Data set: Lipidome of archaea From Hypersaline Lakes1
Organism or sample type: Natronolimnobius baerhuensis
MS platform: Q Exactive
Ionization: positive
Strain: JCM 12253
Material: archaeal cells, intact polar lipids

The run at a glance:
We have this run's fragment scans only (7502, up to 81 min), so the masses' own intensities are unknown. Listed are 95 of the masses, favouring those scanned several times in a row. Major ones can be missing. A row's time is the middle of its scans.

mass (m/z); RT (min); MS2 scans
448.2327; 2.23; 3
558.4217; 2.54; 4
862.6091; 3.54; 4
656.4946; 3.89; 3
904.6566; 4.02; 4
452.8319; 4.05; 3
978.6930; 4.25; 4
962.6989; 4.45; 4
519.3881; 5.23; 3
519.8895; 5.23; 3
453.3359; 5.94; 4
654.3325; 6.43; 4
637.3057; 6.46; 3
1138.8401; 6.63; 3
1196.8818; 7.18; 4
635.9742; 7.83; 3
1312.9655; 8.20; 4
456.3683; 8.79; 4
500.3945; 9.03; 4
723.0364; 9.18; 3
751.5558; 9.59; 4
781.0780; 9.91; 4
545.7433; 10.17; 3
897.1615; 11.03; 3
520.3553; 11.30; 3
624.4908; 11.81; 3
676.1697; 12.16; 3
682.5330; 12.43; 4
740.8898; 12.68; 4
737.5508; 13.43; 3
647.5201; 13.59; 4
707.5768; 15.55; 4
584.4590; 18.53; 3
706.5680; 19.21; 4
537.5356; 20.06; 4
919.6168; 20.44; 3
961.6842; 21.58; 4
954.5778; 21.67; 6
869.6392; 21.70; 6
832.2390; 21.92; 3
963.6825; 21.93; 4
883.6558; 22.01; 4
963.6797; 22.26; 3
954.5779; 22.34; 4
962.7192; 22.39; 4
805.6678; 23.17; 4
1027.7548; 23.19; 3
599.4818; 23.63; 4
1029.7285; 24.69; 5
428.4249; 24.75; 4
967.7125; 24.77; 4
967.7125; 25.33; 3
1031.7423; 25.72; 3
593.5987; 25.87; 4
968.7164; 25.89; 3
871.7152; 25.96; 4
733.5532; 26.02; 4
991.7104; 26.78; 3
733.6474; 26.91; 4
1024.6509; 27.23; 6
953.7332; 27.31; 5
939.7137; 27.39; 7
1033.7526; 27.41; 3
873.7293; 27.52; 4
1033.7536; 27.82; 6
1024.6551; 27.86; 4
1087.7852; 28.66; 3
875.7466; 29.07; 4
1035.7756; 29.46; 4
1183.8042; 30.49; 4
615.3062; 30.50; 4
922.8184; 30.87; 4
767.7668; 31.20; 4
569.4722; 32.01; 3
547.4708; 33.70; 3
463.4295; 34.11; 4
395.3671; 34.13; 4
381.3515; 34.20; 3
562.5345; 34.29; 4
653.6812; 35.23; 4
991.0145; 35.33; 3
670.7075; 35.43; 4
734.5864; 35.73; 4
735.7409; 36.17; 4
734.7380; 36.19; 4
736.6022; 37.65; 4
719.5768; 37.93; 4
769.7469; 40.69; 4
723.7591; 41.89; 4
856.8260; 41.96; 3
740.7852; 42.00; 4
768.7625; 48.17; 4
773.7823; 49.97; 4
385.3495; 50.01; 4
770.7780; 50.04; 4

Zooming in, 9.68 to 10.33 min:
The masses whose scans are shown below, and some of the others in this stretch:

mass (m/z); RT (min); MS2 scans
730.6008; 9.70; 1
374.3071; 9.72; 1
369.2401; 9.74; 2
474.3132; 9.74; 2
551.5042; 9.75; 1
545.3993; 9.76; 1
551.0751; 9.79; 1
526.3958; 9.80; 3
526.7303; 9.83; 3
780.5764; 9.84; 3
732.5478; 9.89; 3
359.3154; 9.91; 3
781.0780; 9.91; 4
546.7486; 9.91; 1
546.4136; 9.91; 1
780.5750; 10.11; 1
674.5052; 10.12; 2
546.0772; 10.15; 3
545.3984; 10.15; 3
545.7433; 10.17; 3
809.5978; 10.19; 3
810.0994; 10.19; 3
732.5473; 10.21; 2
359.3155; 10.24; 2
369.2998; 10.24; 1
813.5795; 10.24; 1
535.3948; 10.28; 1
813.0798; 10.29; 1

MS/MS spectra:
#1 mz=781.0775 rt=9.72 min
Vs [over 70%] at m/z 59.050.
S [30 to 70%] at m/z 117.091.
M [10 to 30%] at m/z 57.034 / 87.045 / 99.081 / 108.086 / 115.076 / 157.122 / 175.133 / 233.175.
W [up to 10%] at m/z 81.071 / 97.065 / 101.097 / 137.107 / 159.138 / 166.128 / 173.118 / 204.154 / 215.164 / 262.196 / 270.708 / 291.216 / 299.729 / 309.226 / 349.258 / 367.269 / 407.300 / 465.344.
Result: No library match. No confident formula. Low-mass fragments fit 117.091 C6H13O2+, 115.076 C6H11O2+, 101.097 C6H13O+, 99.081 C6H11O+, 87.045 C4H7O2+.

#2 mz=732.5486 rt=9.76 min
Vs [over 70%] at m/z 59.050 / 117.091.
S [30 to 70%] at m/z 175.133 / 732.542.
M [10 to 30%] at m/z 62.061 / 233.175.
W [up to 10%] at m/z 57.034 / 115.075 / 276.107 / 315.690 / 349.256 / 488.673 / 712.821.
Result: [M+NH4]+ of C36H74O13: PPG (12), CC(O)COC(C)COC(C)COC(C)COC(C)COC(C)COC(C)COC(C)COC(C)COC(C)COC(C)COC(C)CO, or an isomer much like it. Class: Organooxygen compounds.
Peak assignments: 732.542 = C36H78NO13+ precursor; 233.175 = C12H25O4+; 175.133 = C9H19O3+; 117.091 = C6H13O2+; 115.075 = C6H11O2+; 59.050 = C3H7O+; 57.034 = C3H5O+
Chance of each structure for C36H74O13 [M+NH4]+: PPG (12), CC(O)COC(C)COC(C)COC(C)COC(C)COC(C)COC(C)COC(C)COC(C)COC(C)COC(C)COC(C)CO, p=0.46; not listed, p=0.54

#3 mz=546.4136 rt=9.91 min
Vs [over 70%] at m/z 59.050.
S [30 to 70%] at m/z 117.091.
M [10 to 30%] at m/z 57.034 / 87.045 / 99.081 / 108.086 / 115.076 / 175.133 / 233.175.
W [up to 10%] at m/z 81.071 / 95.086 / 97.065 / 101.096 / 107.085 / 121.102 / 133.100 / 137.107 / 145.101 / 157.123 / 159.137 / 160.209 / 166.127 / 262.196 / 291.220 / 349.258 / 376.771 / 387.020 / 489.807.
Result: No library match. No confident formula. Low-mass fragments fit 157.123 C9H17O2+, 117.091 C6H13O2+, 115.076 C6H11O2+, 101.096 C6H13O+, 99.081 C6H11O+, 87.045 C4H7O2+.

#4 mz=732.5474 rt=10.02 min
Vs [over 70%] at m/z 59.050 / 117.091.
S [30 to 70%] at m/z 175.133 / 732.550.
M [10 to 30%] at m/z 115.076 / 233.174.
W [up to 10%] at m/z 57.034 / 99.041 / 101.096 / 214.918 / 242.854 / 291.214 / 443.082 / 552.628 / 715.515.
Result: [M+NH4]+ of C36H74O13: PPG (12), CC(O)COC(C)COC(C)COC(C)COC(C)COC(C)COC(C)COC(C)COC(C)COC(C)COC(C)COC(C)CO, or an isomer much like it.
Peak assignments: 732.550 = C36H78NO13+ precursor; 175.133 = C9H19O3+; 117.091 = C6H13O2+; 115.076 = C6H11O2+; 101.096 = C6H13O+; 59.050 = C3H7O+; 57.034 = C3H5O+
Chance of each structure for C36H74O13 [M+NH4]+: PPG (12), CC(O)COC(C)COC(C)COC(C)COC(C)COC(C)COC(C)COC(C)COC(C)COC(C)COC(C)COC(C)CO, p=0.47; not listed, p=0.53

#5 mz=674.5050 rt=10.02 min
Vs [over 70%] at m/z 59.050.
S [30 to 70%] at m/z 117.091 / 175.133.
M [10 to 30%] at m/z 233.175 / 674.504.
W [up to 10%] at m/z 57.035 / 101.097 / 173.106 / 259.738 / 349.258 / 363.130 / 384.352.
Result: [M+NH4]+ of C33H68O12: PPG (11), CC(O)COC(C)COC(C)COC(C)COC(C)COC(C)COC(C)COC(C)COC(C)COC(C)COC(C)CO, or an isomer much like it.
Peak assignments: 674.504 = C33H72NO12+ precursor; 175.133 = C9H19O3+; 117.091 = C6H13O2+; 101.097 = C6H13O+; 59.050 = C3H7O+; 57.035 = C3H5O+
Chance of each structure for C33H68O12 [M+NH4]+: PPG (11), CC(O)COC(C)COC(C)COC(C)COC(C)COC(C)COC(C)COC(C)COC(C)COC(C)COC(C)CO, p=0.46; not listed, p=0.54

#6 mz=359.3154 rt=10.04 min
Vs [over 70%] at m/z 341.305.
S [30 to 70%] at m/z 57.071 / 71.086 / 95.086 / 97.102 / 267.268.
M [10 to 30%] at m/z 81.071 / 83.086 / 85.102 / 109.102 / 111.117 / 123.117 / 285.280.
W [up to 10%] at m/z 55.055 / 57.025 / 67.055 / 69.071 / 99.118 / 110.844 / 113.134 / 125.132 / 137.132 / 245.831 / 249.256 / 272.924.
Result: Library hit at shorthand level: MG 18:0 | C21H42O4 | [M+H]+.
Peak assignments: 285.280 = C18H37O2+ loss of C3H6O2; 137.132 = C10H17+; 125.132 = C9H17+; 123.117 = C9H15+; 111.117 = C8H15+; 109.102 = C8H13+; 99.118 = C7H15+; 97.102 = C7H13+; 95.086 = C7H11+; 85.102 = C6H13+; 83.086 = C6H11+; 81.071 = C6H9+; 71.086 = C5H11+; 69.071 = C5H9+; 67.055 = C5H7+; 57.071 = C4H9+; 55.055 = C4H7+

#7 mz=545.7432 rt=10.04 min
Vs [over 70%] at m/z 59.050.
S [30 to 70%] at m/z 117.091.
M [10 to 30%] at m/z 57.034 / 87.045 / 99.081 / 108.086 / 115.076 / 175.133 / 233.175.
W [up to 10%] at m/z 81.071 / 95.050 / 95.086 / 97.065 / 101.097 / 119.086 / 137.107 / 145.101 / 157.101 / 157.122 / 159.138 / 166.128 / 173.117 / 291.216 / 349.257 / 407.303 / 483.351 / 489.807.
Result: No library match. No confident formula. Low-mass fragments fit 117.091 C6H13O2+, 115.076 C6H11O2+, 101.097 C6H13O+, 99.081 C6H11O+, 87.045 C4H7O2+.

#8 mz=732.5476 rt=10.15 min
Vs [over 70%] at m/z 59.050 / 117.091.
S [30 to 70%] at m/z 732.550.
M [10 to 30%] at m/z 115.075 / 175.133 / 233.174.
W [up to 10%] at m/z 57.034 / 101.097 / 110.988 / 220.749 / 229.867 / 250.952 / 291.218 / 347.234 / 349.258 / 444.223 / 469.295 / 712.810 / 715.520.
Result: [M+NH4]+ of C36H74O13: PPG (12), CC(O)COC(C)COC(C)COC(C)COC(C)COC(C)COC(C)COC(C)COC(C)COC(C)COC(C)COC(C)CO, or an isomer much like it.
Peak assignments: 732.550 = C36H78NO13+ precursor; 291.218 = C15H31O5+; 175.133 = C9H19O3+; 117.091 = C6H13O2+; 115.075 = C6H11O2+; 101.097 = C6H13O+; 59.050 = C3H7O+; 57.034 = C3H5O+
Chance of each structure for C36H74O13 [M+NH4]+: PPG (12), CC(O)COC(C)COC(C)COC(C)COC(C)COC(C)COC(C)COC(C)COC(C)COC(C)COC(C)COC(C)CO, p=0.46; not listed, p=0.54

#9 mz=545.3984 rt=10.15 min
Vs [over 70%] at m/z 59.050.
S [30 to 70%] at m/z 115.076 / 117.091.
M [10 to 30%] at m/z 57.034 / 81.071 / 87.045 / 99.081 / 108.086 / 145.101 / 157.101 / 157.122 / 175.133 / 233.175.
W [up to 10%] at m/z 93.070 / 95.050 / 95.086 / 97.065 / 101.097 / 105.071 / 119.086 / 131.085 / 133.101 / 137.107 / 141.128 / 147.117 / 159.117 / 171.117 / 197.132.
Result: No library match. No confident formula. Low-mass fragments fit 171.117 C13H15+, 157.122 C9H17O2+, 147.117 C11H15+, 145.101 C11H13+, 133.101 C10H13+, 119.086 C9H11+, 117.091 C6H13O2+, 115.076 C6H11O2+, 105.071 C8H9+, 101.097 C6H13O+, 99.081 C6H11O+, 95.086 C7H11+, 95.050 C6H7O+, 93.070 C7H9+, 87.045 C4H7O2+, 81.071 C6H9+.

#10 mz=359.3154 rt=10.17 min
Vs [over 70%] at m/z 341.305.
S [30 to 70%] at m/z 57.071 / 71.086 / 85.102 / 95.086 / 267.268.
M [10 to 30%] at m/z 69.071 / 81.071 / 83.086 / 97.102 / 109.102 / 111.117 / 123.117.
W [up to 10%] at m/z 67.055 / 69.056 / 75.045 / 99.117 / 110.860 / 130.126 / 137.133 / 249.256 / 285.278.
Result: MG 18:0, C21H42O4, [M+H]+ (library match).
Peak assignments: 341.305 = C21H41O3+ loss of H2O; 267.268 = C18H35O+ loss of C3H8O3; 137.133 = C10H17+; 123.117 = C9H15+; 111.117 = C8H15+; 109.102 = C8H13+; 99.117 = C7H15+; 97.102 = C7H13+; 95.086 = C7H11+; 85.102 = C6H13+; 83.086 = C6H11+; 81.071 = C6H9+; 75.045 = C3H7O2+; 71.086 = C5H11+; 69.071 = C5H9+; 67.055 = C5H7+; 57.071 = C4H9+

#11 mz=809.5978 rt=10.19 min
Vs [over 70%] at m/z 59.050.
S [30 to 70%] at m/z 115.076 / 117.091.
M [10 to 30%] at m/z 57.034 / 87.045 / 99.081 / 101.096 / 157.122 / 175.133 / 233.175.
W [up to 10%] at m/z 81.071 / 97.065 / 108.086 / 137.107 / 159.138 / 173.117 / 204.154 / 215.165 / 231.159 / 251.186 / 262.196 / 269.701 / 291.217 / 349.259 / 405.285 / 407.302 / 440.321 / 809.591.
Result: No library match. No confident formula. Low-mass fragments fit 117.091 C6H13O2+, 115.076 C6H11O2+, 101.096 C6H13O+, 99.081 C6H11O+, 97.065 C6H9O+, 87.045 C4H7O2+.

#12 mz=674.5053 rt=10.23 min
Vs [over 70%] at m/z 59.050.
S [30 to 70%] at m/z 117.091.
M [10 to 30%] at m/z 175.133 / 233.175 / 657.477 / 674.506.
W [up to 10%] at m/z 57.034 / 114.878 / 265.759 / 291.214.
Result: [M+NH4]+ of C33H68O12: PPG (11), CC(O)COC(C)COC(C)COC(C)COC(C)COC(C)COC(C)COC(C)COC(C)COC(C)COC(C)CO, or an isomer much like it.
Peak assignments: 674.506 = C33H72NO12+ precursor; 233.175 = C12H25O4+; 175.133 = C9H19O3+; 117.091 = C6H13O2+; 59.050 = C3H7O+; 57.034 = C3H5O+
Chance of each structure for C33H68O12 [M+NH4]+: PPG (11), CC(O)COC(C)COC(C)COC(C)COC(C)COC(C)COC(C)COC(C)COC(C)COC(C)COC(C)CO, p=0.46; not listed, p=0.54

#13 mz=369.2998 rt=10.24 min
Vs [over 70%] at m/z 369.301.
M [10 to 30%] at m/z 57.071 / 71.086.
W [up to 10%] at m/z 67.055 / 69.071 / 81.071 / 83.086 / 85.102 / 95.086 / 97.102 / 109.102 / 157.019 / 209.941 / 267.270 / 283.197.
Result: Ion formula C22H41O4+; adduct and structure open.
Peak assignments: 369.301 = C22H41O4+ precursor; 267.270 = C18H35O+; 109.102 = C8H13+; 97.102 = C7H13+; 95.086 = C7H11+; 85.102 = C6H13+; 83.086 = C6H11+; 81.071 = C6H9+; 71.086 = C5H11+; 69.071 = C5H9+; 67.055 = C5H7+; 57.071 = C4H9+
Chance of each structure for C22H40O4 [M+H]+: [(3S)-2-oxooxolan-3-yl] octadecanoate, CCCCCCCCCCCCCCCCCC(=O)OC1CCOC1=O, p=0.10; not listed, p=0.90

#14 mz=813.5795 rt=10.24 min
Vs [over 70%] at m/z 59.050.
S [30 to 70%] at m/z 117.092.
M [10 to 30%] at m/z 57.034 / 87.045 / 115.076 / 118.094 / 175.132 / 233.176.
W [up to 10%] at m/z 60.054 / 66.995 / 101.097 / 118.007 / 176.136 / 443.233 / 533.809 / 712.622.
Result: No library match. No confident formula. Low-mass fragments fit 117.092 C6H13O2+, 115.076 C6H11O2+, 101.097 C6H13O+, 87.045 C4H7O2+.

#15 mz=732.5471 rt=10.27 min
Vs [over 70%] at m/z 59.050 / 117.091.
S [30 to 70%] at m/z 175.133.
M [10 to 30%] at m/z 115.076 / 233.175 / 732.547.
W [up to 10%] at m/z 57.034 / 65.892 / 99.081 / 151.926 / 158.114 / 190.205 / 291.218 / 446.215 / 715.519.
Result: [M+NH4]+ of C36H74O13: PPG (12), CC(O)COC(C)COC(C)COC(C)COC(C)COC(C)COC(C)COC(C)COC(C)COC(C)COC(C)COC(C)CO, or an isomer much like it.
Peak assignments: 732.547 = C36H78NO13+ precursor; 175.133 = C9H19O3+; 117.091 = C6H13O2+; 115.076 = C6H11O2+; 99.081 = C6H11O+; 59.050 = C3H7O+; 57.034 = C3H5O+
Chance of each structure for C36H74O13 [M+NH4]+: PPG (12), CC(O)COC(C)COC(C)COC(C)COC(C)COC(C)COC(C)COC(C)COC(C)COC(C)COC(C)COC(C)CO, p=0.47; not listed, p=0.53

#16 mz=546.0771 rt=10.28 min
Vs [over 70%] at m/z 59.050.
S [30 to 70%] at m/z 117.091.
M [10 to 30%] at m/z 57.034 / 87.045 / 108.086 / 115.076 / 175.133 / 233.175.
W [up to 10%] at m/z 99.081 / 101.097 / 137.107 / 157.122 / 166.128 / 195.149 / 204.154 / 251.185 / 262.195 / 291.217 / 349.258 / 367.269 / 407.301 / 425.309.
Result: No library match. No confident formula. Low-mass fragments fit 117.091 C6H13O2+, 115.076 C6H11O2+, 101.097 C6H13O+, 99.081 C6H11O+, 87.045 C4H7O2+.

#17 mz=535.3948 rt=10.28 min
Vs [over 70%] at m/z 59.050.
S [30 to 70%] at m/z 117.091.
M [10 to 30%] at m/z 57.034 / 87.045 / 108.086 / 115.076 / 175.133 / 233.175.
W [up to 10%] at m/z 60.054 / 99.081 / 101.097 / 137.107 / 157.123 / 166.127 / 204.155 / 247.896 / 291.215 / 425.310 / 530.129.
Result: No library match. No confident formula. Low-mass fragments fit 157.123 C9H17O2+, 117.091 C6H13O2+, 115.076 C6H11O2+, 101.097 C6H13O+, 99.081 C6H11O+, 87.045 C4H7O2+.

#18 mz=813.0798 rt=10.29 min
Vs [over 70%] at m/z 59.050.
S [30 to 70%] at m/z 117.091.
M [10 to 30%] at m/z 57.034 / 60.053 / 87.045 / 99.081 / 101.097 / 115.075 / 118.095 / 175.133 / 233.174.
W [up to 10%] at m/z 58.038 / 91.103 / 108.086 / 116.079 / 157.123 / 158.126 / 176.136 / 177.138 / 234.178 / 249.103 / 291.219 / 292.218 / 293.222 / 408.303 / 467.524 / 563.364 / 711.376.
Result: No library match. No confident formula. Low-mass fragments fit 157.123 C9H17O2+, 117.091 C6H13O2+, 115.075 C6H11O2+, 101.097 C6H13O+, 99.081 C6H11O+, 87.045 C4H7O2+.

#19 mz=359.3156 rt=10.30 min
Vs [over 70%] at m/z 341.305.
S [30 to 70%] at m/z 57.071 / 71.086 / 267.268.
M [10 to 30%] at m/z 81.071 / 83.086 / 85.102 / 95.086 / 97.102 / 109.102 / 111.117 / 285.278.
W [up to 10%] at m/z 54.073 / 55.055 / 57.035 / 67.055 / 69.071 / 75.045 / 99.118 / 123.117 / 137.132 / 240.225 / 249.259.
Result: Lipid MG 18:0 (C21H42O4, [M+H]+), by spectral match.
Peak assignments: 341.305 = C21H41O3+ loss of H2O; 249.259 = C18H33+; 137.132 = C10H17+; 123.117 = C9H15+; 111.117 = C8H15+; 109.102 = C8H13+; 99.118 = C7H15+; 97.102 = C7H13+; 95.086 = C7H11+; 85.102 = C6H13+; 83.086 = C6H11+; 81.071 = C6H9+; 75.045 = C3H7O2+; 71.086 = C5H11+; 69.071 = C5H9+; 67.055 = C5H7+; 57.071 = C4H9+; 57.035 = C3H5O+; 55.055 = C4H7+

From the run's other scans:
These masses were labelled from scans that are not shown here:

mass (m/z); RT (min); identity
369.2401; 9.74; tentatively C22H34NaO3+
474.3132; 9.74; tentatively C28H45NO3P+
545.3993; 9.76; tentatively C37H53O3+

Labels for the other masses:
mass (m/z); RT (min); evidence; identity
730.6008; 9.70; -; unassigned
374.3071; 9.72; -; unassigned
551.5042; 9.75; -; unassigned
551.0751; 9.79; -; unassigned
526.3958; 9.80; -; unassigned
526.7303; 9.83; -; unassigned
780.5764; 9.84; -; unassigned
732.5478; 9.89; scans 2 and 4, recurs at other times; PPG (12) or an isomer, C36H74O13 [M+NH4]+, usually a lab contaminant (perhaps background, or a peak's tail)
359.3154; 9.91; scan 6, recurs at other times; putatively MG 18:0, C21H42O4 [M+H]+ (perhaps background, or a peak's tail)
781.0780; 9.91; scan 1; unassigned
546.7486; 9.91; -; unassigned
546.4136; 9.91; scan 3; unassigned
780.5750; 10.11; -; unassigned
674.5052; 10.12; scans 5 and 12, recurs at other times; PPG (11) or an isomer, C33H68O12 [M+NH4]+, usually a lab contaminant (perhaps background, or a peak's tail)
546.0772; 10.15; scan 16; unassigned
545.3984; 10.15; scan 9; unassigned
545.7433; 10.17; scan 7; unassigned
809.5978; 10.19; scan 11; unassigned
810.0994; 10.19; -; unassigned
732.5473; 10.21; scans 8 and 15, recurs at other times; PPG (12) or an isomer, C36H74O13 [M+NH4]+, usually a lab contaminant (perhaps background, or a peak's tail)
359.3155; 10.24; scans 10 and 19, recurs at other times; putatively MG 18:0, C21H42O4 [M+H]+ (perhaps background, or a peak's tail)
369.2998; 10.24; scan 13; C22H41O4+
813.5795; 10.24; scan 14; unassigned
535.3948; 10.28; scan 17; unassigned
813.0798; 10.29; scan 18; unassigned